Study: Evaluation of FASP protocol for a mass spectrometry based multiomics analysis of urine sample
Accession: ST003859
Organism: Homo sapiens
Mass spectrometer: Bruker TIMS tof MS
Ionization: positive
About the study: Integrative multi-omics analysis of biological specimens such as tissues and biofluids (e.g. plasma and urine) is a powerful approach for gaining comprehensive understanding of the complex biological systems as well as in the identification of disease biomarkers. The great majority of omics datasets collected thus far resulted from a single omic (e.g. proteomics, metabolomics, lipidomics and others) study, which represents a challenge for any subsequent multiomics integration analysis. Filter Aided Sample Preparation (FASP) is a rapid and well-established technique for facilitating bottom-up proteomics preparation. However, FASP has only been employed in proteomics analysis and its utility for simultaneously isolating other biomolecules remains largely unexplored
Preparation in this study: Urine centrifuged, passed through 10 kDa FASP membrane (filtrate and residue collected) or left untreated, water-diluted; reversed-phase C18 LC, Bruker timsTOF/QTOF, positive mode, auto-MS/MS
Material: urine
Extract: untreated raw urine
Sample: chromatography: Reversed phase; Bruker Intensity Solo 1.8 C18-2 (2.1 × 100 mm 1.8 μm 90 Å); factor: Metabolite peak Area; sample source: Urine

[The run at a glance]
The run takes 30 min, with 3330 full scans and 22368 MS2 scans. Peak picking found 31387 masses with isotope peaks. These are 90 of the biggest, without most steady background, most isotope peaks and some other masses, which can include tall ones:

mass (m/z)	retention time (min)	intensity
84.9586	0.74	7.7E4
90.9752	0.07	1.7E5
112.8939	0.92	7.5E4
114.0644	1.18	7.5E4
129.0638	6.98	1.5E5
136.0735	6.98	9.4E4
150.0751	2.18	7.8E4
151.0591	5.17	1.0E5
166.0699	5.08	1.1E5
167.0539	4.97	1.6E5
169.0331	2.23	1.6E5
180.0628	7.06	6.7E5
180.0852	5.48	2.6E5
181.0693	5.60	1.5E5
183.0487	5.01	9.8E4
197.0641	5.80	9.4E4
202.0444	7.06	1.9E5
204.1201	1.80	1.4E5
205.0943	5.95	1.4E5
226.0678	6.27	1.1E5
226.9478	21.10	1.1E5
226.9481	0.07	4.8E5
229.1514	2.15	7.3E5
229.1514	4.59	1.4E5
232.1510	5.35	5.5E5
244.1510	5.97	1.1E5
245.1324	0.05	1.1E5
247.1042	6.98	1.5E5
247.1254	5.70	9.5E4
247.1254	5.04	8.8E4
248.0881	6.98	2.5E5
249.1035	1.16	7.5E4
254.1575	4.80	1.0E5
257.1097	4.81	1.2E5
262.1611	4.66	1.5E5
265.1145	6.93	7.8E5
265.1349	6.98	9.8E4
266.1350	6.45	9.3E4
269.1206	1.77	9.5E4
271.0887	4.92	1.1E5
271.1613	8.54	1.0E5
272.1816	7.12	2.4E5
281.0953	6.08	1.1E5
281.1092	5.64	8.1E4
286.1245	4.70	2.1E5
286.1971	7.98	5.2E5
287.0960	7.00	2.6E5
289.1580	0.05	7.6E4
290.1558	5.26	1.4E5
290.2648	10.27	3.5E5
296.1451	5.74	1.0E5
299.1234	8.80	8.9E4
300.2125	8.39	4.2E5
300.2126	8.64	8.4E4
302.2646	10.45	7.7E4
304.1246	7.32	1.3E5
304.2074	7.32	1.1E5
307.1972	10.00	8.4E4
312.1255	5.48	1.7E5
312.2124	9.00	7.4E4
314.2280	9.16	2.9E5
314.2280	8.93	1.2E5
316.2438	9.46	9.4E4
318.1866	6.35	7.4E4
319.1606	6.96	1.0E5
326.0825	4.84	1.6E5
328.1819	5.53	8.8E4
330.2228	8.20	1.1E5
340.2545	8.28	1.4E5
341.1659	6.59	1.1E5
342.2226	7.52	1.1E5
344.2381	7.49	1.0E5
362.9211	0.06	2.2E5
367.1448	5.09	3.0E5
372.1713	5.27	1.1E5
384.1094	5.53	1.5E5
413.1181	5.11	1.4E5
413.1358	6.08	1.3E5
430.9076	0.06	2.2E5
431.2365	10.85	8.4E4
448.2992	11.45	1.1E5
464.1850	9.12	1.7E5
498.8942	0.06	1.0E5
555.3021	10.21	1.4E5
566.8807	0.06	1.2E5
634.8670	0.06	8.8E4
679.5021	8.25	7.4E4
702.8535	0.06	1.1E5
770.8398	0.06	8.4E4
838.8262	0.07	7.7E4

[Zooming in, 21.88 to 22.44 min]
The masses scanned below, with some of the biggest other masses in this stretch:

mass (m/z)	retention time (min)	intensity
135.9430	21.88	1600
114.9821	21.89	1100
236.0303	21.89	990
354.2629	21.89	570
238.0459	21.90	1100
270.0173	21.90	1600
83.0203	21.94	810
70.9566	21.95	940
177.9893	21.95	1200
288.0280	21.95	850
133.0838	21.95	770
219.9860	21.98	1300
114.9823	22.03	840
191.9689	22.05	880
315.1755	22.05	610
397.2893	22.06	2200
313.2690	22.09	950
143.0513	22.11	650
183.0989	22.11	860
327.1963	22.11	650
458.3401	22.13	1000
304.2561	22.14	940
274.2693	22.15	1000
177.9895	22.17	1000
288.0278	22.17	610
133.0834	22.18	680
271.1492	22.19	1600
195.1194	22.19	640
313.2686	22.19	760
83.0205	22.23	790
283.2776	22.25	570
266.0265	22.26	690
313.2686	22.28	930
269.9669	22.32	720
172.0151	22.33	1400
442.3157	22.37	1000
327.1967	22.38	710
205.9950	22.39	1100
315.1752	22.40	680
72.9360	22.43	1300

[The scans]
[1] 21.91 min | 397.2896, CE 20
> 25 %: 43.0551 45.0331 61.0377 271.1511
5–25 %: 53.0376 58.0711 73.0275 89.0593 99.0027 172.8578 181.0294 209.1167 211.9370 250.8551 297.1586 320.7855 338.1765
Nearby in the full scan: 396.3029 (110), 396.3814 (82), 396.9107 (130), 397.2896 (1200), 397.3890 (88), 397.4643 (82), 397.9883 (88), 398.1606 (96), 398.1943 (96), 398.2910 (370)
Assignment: Tentative composition C23H41O5+. This scan alone may not settle the call.
Candidates for C23H40O5 [M+H]+, with the chance of each:
  Pimilprost, CCCCC(C)CC(O)C=CC1C(O)CC2CC(CCOCC(=O)OC)CC21 (0.17)
  none of these (0.83)
Annotated peaks:
  43.0551 C3H7+
  45.0331 C2H5O+
  53.0376 C4H5+
  73.0275 C3H5O2+
  209.1167 C12H17O3+
  271.1511 C14H23O5+

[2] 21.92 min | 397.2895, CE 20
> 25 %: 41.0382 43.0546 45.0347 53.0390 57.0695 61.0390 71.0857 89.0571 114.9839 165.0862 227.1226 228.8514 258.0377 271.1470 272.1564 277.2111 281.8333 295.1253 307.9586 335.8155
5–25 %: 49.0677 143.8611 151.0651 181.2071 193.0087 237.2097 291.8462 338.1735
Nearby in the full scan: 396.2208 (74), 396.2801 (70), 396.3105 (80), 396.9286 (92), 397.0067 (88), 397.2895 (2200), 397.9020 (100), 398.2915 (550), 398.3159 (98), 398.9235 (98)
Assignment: Tentative composition C23H41O5+. This scan alone may not settle the call. Some main peaks are unassigned, so the spectrum may be mixed.

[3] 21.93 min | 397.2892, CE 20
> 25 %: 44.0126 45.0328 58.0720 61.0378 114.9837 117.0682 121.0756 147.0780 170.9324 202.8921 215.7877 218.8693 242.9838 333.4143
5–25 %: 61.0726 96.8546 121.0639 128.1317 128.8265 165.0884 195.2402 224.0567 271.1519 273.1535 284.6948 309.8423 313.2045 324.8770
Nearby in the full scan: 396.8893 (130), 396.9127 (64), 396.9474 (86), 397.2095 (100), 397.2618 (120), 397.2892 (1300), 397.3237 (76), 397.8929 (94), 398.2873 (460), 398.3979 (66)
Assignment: Tentative composition C23H41O5+. This scan alone may not settle the call. Some main peaks are unassigned, so the spectrum may be mixed.

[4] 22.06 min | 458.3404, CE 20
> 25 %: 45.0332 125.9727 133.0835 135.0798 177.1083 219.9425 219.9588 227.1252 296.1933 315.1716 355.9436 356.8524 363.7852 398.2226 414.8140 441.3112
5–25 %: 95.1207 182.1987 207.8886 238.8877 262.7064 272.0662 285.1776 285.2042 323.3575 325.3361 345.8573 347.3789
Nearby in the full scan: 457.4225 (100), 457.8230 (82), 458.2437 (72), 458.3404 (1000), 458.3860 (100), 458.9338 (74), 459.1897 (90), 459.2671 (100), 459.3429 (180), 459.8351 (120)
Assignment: Mass differences fit NH3 to 441.3112. Low-mass fragments fit 45.0332 C2H5O+.

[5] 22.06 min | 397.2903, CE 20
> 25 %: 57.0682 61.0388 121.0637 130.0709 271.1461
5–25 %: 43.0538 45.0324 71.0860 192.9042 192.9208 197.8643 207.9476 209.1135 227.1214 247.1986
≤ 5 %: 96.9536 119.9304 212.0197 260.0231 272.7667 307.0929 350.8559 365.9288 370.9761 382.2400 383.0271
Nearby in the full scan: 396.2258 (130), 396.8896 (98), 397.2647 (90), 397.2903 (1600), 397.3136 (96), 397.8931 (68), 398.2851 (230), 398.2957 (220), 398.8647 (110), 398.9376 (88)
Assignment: Tentative composition C23H41O5+. This scan alone may not settle the call. Some main peaks are unassigned, so the spectrum may be mixed.

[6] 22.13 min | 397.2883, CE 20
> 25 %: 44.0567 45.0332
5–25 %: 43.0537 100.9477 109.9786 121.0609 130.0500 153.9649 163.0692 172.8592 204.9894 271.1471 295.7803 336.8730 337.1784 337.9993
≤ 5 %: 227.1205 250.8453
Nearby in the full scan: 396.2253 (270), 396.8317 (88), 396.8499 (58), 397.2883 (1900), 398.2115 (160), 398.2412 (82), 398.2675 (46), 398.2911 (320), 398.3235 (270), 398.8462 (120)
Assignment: Tentative composition C23H41O5+. This scan alone may not settle the call.
Candidates for C23H40O5 [M+H]+, with the chance of each:
  Pimilprost, CCCCC(C)CC(O)C=CC1C(O)CC2CC(CCOCC(=O)OC)CC21 (0.17)
  none of these (0.83)
Annotated peaks:
  43.0537 C3H7+
  45.0332 C2H5O+

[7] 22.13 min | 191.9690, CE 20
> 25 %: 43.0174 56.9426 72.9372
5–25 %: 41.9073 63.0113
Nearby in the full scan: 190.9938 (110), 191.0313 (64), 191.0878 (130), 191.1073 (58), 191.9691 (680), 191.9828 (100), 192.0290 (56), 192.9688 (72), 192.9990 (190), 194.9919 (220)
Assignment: Reads as inorganic or metal-containing ion. This scan alone may not settle the call.

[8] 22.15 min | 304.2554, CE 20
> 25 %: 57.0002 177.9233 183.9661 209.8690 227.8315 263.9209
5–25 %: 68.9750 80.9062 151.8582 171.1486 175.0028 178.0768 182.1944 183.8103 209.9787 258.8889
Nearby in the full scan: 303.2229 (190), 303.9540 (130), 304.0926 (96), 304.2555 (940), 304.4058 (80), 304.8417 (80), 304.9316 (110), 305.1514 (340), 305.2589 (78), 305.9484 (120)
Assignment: Tentative composition C18H35NNaO+. Another ion of the same compound would help confirm this. Some main peaks are unassigned, so the spectrum may be mixed.

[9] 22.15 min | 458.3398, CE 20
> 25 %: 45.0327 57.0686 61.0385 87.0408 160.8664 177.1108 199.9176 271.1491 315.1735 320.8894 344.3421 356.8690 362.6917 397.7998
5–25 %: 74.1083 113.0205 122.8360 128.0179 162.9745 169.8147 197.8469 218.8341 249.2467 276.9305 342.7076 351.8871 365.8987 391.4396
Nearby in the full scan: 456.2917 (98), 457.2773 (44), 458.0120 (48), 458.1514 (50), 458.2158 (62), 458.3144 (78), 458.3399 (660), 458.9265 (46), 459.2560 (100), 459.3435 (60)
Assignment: Tentative composition C25H48NO6+. Another ion of the same compound would help confirm this. Some main peaks are unassigned, so the spectrum may be mixed.

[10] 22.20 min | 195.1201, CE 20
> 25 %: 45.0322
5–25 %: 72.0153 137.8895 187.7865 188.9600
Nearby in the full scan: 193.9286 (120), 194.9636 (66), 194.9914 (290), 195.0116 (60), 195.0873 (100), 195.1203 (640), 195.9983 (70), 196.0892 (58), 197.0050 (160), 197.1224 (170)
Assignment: Formula candidates: C8H19O5+ 0.17. Low-mass fragments fit 45.0322 C2H5O+.

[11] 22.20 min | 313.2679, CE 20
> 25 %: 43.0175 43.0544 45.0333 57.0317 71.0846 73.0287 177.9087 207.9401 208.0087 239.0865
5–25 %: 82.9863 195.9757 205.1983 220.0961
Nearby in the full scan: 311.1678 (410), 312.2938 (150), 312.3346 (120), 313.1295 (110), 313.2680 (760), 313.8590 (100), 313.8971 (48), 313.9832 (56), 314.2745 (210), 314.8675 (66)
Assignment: Tentative composition C19H37O3+. This scan alone may not settle the call.
Annotated peaks:
  43.0175 C2H3O+
  43.0544 C3H7+
  45.0333 C2H5O+
  57.0317 C3H5O+
  71.0846 C5H11+
  73.0287 C3H5O2+

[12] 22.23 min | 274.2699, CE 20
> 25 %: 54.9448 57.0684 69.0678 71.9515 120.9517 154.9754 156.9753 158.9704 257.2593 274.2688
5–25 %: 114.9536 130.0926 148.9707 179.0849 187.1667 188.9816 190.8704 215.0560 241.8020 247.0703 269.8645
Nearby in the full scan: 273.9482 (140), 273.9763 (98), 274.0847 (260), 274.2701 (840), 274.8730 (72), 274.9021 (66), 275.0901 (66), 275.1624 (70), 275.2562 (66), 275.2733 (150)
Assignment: Low-mass fragments fit 69.0678 C5H9+, 57.0684 C4H9+.

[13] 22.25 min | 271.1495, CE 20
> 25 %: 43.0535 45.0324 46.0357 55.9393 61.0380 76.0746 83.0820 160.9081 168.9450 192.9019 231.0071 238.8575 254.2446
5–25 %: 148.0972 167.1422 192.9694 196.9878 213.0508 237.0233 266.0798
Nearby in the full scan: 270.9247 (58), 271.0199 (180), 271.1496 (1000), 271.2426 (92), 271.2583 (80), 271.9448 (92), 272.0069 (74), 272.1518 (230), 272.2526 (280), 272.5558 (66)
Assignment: Low-mass fragments fit 76.0746 C3H10NO+, 45.0324 C2H5O+, 43.0535 C3H7+.

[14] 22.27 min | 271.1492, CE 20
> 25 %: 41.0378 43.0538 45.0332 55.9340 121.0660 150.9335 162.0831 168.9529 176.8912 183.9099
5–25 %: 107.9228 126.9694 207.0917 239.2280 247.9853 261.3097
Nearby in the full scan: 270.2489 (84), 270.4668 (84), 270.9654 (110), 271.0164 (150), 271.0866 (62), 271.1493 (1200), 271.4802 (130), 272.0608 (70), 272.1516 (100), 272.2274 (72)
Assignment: Low-mass fragments fit 45.0332 C2H5O+, 43.0538 C3H7+, 41.0378 C3H5+.

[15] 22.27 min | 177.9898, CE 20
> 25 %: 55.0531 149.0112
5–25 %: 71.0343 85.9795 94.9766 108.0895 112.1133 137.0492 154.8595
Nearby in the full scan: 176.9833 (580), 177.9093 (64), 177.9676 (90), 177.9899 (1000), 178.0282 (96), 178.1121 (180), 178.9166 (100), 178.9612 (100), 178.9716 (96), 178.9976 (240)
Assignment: Reads as inorganic or metal-containing ion. This scan alone may not settle the call.

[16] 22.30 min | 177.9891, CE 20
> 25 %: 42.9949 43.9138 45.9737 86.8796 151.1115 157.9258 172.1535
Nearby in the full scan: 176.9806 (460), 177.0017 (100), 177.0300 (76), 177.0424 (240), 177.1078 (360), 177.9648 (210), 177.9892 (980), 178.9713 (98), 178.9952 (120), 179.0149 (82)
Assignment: Reads as inorganic or metal-containing ion. This scan alone may not settle the call.

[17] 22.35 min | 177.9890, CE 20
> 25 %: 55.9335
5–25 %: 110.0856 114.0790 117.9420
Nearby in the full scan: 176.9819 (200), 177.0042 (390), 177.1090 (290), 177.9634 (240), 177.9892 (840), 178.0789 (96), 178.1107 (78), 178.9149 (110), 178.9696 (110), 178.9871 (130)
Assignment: Reads as inorganic or metal-containing ion.

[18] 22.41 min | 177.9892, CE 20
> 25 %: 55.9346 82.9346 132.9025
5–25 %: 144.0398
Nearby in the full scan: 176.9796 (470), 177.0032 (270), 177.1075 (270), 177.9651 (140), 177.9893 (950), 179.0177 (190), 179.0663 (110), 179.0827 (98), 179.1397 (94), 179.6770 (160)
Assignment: Reads as inorganic or metal-containing ion.

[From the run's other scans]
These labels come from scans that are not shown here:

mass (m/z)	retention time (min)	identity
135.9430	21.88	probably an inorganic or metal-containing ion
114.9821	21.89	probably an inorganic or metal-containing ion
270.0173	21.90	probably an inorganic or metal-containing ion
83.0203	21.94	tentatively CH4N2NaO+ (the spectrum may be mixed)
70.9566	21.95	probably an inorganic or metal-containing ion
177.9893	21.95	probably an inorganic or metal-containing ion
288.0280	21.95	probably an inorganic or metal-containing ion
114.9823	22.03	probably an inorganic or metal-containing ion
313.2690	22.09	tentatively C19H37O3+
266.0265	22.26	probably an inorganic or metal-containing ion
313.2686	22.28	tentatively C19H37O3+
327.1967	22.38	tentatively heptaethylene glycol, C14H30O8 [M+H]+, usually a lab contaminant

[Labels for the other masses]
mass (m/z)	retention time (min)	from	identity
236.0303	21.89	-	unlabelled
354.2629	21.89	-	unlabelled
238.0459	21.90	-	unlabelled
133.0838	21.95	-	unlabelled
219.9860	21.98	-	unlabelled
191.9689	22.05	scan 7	probably an inorganic or metal-containing ion
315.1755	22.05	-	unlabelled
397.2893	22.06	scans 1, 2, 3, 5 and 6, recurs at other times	tentatively C23H41O5+ (perhaps background, or a peak's tail)
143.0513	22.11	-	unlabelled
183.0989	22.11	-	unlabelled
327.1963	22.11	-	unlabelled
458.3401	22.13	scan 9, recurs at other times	tentatively C25H48NO6+ (the spectrum may be mixed) (perhaps background, or a peak's tail)
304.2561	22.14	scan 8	tentatively C18H35NNaO+ (the spectrum may be mixed)
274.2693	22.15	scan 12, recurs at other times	unlabelled (perhaps background, or a peak's tail)
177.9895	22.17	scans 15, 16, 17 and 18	probably an inorganic or metal-containing ion
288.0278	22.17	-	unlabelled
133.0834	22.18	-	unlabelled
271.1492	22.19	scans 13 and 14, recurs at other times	unlabelled (perhaps background, or a peak's tail)
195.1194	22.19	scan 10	unlabelled
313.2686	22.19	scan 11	tentatively C19H37O3+
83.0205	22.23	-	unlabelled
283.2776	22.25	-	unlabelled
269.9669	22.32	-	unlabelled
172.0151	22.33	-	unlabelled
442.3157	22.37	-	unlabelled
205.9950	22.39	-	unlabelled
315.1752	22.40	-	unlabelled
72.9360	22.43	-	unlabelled